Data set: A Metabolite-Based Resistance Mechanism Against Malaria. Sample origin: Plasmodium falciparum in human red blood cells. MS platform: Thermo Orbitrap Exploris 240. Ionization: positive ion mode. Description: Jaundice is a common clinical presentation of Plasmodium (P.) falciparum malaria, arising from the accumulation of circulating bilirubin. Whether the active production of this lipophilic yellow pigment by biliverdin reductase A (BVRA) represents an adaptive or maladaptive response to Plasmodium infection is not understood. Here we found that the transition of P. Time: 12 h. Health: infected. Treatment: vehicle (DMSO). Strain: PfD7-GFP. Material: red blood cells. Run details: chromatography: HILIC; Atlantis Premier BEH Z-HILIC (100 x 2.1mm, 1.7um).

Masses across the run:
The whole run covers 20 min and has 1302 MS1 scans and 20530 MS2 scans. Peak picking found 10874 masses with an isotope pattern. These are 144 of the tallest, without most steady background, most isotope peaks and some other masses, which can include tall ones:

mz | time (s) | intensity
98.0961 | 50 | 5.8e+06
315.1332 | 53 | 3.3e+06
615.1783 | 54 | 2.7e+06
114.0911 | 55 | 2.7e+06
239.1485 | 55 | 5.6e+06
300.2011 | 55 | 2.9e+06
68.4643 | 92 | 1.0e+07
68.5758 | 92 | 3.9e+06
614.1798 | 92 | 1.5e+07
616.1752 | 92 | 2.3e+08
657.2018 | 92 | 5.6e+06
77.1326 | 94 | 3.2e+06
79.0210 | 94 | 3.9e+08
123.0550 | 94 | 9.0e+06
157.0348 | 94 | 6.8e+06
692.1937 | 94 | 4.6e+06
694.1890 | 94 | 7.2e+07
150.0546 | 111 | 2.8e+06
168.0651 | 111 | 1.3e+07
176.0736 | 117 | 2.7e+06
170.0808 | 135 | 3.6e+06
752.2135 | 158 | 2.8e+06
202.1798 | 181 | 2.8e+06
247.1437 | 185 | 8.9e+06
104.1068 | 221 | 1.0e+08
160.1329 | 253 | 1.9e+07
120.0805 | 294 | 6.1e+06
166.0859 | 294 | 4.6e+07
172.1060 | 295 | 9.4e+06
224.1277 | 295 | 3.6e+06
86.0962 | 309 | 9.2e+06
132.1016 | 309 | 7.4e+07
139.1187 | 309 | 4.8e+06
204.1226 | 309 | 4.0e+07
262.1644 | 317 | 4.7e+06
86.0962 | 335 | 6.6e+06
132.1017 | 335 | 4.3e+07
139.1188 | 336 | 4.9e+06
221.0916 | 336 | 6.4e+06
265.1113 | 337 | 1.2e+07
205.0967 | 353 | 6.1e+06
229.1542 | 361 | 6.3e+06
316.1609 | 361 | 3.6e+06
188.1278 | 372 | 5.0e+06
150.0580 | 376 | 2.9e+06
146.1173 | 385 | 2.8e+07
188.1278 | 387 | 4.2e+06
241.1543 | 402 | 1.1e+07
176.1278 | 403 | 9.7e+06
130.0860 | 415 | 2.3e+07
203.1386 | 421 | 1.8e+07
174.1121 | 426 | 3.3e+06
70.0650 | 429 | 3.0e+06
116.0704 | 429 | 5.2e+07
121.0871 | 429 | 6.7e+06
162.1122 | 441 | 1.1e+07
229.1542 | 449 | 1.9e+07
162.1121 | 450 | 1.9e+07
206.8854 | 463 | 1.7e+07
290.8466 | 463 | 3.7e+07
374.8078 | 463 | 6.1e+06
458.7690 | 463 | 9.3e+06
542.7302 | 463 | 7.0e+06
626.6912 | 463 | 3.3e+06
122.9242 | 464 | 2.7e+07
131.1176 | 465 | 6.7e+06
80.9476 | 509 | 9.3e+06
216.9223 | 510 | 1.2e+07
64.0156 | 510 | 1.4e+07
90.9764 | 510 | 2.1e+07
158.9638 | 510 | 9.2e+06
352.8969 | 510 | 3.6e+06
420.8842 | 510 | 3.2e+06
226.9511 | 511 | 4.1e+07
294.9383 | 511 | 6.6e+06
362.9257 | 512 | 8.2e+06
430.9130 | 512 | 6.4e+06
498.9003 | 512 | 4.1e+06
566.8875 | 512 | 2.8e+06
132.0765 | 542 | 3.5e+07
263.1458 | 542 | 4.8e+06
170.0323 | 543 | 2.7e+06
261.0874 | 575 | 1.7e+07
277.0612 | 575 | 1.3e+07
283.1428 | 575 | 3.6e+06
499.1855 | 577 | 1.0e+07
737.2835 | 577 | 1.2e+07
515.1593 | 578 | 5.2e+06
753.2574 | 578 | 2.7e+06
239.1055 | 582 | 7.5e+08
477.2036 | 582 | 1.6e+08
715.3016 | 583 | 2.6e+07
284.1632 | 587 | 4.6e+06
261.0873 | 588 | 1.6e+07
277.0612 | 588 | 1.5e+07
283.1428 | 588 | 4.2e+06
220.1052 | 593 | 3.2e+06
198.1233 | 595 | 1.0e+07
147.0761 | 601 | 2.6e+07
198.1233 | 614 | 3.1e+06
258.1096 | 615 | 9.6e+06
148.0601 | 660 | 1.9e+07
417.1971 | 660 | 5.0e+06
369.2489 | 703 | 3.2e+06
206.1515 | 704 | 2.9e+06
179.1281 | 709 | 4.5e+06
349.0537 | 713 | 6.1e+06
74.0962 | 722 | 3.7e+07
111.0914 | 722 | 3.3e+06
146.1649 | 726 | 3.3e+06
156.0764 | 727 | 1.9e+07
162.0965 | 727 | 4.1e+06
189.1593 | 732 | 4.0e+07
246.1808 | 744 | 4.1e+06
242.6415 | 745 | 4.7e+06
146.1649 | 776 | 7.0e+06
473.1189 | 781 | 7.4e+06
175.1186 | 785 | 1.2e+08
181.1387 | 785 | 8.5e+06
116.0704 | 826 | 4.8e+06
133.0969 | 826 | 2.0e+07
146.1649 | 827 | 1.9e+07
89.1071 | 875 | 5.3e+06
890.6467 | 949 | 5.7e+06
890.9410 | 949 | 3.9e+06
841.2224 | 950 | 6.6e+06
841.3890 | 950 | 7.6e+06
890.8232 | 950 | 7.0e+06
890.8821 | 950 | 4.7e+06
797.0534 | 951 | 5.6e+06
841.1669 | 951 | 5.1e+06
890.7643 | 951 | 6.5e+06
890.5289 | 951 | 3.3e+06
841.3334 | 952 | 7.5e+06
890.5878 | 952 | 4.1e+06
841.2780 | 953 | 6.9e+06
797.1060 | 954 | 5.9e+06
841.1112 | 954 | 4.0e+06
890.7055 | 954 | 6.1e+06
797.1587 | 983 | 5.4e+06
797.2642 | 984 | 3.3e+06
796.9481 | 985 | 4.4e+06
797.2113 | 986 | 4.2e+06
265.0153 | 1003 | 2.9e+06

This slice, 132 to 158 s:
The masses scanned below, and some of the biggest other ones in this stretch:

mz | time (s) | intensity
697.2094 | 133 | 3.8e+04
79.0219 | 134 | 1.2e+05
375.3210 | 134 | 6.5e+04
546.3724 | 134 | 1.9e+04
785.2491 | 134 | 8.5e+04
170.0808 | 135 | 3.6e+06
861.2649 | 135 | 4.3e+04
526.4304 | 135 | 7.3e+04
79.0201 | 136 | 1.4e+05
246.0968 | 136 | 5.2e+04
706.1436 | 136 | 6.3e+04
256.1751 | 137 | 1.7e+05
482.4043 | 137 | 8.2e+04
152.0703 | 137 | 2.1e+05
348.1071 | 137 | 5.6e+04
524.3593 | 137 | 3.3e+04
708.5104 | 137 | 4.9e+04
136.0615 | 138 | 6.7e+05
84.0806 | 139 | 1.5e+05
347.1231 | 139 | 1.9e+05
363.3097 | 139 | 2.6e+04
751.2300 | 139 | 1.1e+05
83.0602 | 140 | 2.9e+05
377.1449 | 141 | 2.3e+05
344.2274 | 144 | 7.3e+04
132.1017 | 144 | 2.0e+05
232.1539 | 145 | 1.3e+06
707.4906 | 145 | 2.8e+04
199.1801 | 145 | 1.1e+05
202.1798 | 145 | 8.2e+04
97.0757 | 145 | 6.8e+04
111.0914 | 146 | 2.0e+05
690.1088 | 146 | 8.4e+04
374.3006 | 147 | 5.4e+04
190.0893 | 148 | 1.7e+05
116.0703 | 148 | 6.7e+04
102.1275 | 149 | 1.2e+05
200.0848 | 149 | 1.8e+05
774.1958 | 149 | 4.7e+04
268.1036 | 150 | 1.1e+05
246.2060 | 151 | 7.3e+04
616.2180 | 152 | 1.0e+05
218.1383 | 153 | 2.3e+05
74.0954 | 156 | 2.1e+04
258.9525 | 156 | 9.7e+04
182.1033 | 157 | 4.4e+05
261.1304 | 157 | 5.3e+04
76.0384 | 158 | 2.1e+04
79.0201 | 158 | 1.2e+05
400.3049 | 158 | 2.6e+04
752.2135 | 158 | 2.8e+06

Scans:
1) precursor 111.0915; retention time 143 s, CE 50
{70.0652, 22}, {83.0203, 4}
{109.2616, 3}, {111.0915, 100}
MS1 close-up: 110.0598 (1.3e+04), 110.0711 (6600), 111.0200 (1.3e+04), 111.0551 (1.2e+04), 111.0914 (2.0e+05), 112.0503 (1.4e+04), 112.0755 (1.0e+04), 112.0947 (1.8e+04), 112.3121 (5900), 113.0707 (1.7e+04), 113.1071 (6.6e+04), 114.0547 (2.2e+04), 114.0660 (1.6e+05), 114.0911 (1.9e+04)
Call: Composition C6H11N2+; not identified further. A better scan would help confirm this. (p = 0.97).
Annotated peaks:
m/z 70.0652 C4H8N+ loss of C2H3N
m/z 111.0915 C6H11N2+ precursor

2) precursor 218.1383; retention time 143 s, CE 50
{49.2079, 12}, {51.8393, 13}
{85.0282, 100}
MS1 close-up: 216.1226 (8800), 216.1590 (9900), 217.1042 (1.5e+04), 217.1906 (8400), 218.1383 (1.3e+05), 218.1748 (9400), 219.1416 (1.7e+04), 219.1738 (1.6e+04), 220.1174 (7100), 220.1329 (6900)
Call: Composition C10H20NO4+; not identified further. A better scan would help confirm this. (p = 0.98).
Annotated peaks:
m/z 85.0282 C4H5O2+

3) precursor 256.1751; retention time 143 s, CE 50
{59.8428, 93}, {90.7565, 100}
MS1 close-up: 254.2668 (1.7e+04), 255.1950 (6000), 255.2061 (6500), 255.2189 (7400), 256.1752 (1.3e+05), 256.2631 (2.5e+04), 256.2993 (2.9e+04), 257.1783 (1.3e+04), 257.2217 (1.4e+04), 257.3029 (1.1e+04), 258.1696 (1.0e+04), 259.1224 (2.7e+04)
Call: Composition C10H26NO6+; not identified further. This ion alone may not settle the call. Some main peaks are unassigned, so the spectrum may be mixed.

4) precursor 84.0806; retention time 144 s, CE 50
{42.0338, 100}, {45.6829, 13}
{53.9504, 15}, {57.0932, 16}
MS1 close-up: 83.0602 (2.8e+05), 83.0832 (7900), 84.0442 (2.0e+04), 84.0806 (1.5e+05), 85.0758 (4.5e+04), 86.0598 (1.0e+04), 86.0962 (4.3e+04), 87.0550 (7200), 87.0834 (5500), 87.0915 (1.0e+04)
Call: Composition C5H10N+; not identified further. A better scan would help confirm this. (p = 0.98).
Candidates for C5H9N [M+H]+, with the chance of each:
Pentanenitrile, CCCCC#N 29%
something else 71%
Annotated peaks:
m/z 42.0338 C2H4N+ loss of C3H6

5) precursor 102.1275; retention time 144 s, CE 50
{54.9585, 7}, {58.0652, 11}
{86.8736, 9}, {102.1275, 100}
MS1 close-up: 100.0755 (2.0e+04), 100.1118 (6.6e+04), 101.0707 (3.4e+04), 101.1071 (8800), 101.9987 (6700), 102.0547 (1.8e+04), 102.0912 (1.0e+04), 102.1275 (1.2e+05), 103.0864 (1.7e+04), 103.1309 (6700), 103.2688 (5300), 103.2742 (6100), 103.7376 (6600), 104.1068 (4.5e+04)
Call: C6H16N+; most likely C6H15N as [M+H]+. No structure assigned.

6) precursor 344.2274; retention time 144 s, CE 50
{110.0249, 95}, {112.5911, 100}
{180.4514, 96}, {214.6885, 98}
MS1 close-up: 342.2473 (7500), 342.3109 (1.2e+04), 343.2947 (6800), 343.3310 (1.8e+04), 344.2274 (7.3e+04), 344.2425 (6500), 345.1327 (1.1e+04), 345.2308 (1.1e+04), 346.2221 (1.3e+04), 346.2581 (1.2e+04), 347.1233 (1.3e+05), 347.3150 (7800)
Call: Ion formula probably C14H34NO8+. A better scan would help confirm this. Some main peaks are unassigned, so the spectrum may be mixed.

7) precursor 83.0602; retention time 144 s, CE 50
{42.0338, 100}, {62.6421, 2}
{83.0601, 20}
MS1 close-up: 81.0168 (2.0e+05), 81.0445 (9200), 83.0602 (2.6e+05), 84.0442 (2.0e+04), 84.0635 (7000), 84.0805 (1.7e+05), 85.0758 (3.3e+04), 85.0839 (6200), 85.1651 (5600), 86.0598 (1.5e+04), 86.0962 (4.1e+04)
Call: Composition C4H7N2+; not identified further. A better scan would help confirm this. (p = 0.98).
Annotated peaks:
m/z 42.0338 C2H4N+ loss of C2H3N
m/z 83.0601 C4H7N2+ precursor

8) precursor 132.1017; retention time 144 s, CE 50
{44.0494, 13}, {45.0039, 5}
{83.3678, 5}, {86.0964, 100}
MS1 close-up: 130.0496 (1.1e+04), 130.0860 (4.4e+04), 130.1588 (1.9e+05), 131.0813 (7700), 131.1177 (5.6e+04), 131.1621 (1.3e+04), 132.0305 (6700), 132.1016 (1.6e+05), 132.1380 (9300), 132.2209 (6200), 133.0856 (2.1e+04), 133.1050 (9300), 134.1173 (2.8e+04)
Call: C6H14NO2+; most likely C6H13NO2 as [M+H]+. No structure assigned. (p = 0.86). Likely class: Carboxylic acids and derivatives.
Annotated peaks:
m/z 44.0494 C2H6N+ loss of C4H8O2
m/z 86.0964 C5H12N+ loss of CH2O2

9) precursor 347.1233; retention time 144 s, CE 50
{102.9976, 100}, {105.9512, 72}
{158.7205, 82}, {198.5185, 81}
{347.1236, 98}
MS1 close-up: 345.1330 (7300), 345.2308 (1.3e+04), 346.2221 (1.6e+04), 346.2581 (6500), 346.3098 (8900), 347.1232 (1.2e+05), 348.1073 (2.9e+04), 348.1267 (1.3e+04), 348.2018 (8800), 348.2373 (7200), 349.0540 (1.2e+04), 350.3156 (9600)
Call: Ion formula probably C17H19N2O6+. A better scan would help confirm this. Some main peaks are unassigned, so the spectrum may be mixed.

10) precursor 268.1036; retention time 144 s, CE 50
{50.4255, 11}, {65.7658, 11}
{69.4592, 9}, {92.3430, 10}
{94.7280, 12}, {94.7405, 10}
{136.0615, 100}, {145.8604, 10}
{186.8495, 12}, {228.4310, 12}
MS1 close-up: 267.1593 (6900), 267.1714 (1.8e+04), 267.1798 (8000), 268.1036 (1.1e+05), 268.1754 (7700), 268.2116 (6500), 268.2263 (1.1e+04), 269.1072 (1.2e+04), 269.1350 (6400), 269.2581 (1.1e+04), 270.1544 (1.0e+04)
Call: Composition C10H14N5O4+; not identified further. (p = 0.97).
Candidates for C10H13N5O4 [M+H]+, with the chance of each:
2-(hydroxymethyl)-5-(2-imino-1H-purin-9-yl)oxolane-3,4-diol, N=c1nc2c(c[nH]1)ncn2C1OC(CO)C(O)C1O 17%
Adenosine, Nc1ncnc2c1ncn2C1OC(CO)C(O)C1O 5%
2-(6-aminopurin-9-yl)oxane-3,4,5-triol, Nc1ncnc2c1ncn2C1OCC(O)C(O)C1O 4%
something else 74%
Annotated peaks:
m/z 136.0615 C5H6N5+

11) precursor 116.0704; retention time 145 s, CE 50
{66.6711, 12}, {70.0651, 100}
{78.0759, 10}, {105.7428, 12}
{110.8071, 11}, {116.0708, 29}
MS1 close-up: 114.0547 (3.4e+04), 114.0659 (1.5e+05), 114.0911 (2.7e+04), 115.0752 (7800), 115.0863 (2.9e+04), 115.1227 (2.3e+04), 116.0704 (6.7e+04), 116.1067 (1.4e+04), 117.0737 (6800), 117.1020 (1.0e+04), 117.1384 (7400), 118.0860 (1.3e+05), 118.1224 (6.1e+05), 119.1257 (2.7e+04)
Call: C5H10NO2+; most likely C5H9NO2 as [M+H]+. No structure assigned. (p = 0.80). Likely class: Carboxylic acids and derivatives. A better scan would help confirm this.
Candidates for C5H9NO2 [M+H]+, with the chance of each:
Proline, O=C(O)C1CCCN1 33%
something else 67%
Annotated peaks:
m/z 70.0651 C4H8N+ loss of CH2O2
m/z 116.0708 C5H10NO2+ precursor

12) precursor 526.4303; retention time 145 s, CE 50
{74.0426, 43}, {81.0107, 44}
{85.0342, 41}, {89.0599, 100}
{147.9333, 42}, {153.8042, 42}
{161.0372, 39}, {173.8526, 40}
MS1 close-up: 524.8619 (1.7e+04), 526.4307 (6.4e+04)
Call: Ion formula probably C27H60NO8+. A better scan would help confirm this. Some main peaks are unassigned, so the spectrum may be mixed.

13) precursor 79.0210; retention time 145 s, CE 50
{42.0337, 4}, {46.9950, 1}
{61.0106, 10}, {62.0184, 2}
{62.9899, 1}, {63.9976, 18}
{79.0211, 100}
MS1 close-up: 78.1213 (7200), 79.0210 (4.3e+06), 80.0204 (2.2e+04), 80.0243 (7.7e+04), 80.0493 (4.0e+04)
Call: [M+H]+ of C2H6OS, probably Dimethyl sulfoxide, C[S+](C)[O-]. (p = 0.89).
Candidates for C2H6OS [M+H]+, with the chance of each:
Dimethyl sulfoxide, C[S+](C)[O-] 89%
something else 11%
Annotated peaks:
m/z 46.9950 CH3S+ loss of CH4O
m/z 61.0106 C2H5S+ loss of H2O
m/z 79.0211 C2H7OS+ precursor

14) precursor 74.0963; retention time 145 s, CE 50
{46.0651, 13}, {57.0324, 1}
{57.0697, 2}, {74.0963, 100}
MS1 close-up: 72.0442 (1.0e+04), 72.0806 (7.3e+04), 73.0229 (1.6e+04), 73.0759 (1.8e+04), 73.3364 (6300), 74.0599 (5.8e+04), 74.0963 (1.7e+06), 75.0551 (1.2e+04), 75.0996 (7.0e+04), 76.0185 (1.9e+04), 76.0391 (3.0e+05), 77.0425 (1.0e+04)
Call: Composition C4H12N+; not identified further. (p = 1.00). Likely class: Organonitrogen compounds. Possibly formed in the source.
Annotated peaks:
m/z 46.0651 C2H8N+ loss of C2H4
m/z 57.0697 C4H9+ loss of NH3
m/z 74.0963 C4H12N+ precursor

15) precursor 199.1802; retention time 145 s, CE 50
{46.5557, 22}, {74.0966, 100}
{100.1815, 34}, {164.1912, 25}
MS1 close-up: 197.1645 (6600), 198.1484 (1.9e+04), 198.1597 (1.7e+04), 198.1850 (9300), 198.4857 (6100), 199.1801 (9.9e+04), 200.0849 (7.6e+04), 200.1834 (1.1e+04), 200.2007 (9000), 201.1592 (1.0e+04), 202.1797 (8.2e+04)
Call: C11H23N2O+; most likely C11H22N2O as [M+H]+. No structure assigned. A better scan would help confirm this. (p = 0.84).
Candidates for C11H22N2O [M+H]+, with the chance of each:
3-cyclohexyl-1,1-diethylurea, CCN(CC)C(=O)NC1CCCCC1 35%
something else 65%
Annotated peaks:
m/z 74.0966 C4H12N+

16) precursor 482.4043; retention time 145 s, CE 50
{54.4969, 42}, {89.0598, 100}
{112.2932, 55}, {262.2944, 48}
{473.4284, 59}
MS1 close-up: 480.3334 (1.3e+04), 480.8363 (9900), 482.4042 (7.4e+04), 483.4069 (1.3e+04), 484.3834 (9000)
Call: Composition C25H56NO7+; not identified further. A better scan would help confirm this. Some main peaks are unassigned, so the spectrum may be mixed.

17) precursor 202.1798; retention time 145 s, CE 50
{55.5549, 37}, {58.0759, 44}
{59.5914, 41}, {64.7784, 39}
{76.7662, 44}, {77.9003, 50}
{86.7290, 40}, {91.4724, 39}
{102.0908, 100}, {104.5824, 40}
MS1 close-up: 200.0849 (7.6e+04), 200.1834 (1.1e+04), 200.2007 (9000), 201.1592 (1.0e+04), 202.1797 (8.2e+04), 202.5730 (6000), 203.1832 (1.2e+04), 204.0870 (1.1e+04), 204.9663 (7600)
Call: Composition C11H24NO2+; not identified further. Some main peaks are unassigned, so the spectrum may be mixed.

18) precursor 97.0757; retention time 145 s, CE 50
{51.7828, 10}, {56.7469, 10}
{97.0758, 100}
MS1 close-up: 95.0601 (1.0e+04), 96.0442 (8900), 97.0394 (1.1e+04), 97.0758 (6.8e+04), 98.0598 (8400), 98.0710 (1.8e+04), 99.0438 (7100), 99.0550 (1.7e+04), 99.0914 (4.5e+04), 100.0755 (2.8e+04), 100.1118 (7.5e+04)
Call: Composition C5H9N2+; not identified further. A better scan would help confirm this.

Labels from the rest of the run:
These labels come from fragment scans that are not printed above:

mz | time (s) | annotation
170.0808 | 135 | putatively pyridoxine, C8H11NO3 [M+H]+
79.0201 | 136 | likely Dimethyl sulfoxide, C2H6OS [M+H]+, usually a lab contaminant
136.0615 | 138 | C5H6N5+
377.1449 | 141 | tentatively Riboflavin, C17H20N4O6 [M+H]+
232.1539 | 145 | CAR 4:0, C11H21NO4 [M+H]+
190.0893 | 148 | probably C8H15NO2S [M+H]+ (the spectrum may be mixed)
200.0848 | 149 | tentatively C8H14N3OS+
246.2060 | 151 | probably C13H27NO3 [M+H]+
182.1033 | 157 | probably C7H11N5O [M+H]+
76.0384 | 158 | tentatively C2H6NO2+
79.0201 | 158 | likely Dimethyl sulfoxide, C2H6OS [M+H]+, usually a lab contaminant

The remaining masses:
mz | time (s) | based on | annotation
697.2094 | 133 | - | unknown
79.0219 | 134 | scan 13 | likely Dimethyl sulfoxide, C2H6OS [M+H]+, usually a lab contaminant
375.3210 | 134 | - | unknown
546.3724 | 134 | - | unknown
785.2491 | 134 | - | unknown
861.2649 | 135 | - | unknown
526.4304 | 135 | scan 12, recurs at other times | tentatively C27H60NO8+ (the spectrum may be mixed) (perhaps background, or a peak's tail)
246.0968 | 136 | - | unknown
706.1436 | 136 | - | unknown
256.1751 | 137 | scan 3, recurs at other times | probably C10H26NO6+ (the spectrum may be mixed) (perhaps background, or a peak's tail)
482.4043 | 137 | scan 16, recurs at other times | probably C25H56NO7+ (the spectrum may be mixed) (perhaps background, or a peak's tail)
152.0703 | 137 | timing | probably [M+H-H2O]+ of the molecule that gives 170.0808 (putatively pyridoxine)
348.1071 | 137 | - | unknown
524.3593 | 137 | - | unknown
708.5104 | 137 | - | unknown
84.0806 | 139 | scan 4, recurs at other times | probably C5H10N+ (perhaps background, or a peak's tail)
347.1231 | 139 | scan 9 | tentatively C17H19N2O6+ (the spectrum may be mixed)
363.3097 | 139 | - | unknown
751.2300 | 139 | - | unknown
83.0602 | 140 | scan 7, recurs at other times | probably C4H7N2+ (perhaps background, or a peak's tail)
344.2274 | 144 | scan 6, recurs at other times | tentatively C14H34NO8+ (the spectrum may be mixed) (perhaps background, or a peak's tail)
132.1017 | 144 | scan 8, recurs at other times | probably C6H13NO2 [M+H]+ (perhaps background, or a peak's tail)
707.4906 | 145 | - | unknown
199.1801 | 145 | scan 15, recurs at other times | probably C11H22N2O [M+H]+ (perhaps background, or a peak's tail)
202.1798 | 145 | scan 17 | probably C11H24NO2+ (the spectrum may be mixed)
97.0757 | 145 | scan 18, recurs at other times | probably C5H9N2+ (perhaps background, or a peak's tail)
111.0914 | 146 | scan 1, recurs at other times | probably C6H11N2+ (perhaps background, or a peak's tail)
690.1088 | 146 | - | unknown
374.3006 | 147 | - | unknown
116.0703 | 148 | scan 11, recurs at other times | probably C5H9NO2 [M+H]+ (perhaps background, or a peak's tail)
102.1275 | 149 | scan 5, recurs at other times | probably C6H15N [M+H]+ (perhaps background, or a peak's tail)
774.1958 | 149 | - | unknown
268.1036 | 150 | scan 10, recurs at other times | C10H14N5O4+ (perhaps background, or a peak's tail)
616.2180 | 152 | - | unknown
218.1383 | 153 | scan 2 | probably C10H20NO4+
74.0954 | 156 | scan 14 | C4H12N+
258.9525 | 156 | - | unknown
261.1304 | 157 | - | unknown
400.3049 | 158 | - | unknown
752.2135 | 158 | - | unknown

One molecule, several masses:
- At 135 s, 2 masses probably come from one molecule, putatively pyridoxine (C8H11NO3): 170.0808 [M+H]+ and 152.0703 [M+H-H2O]+.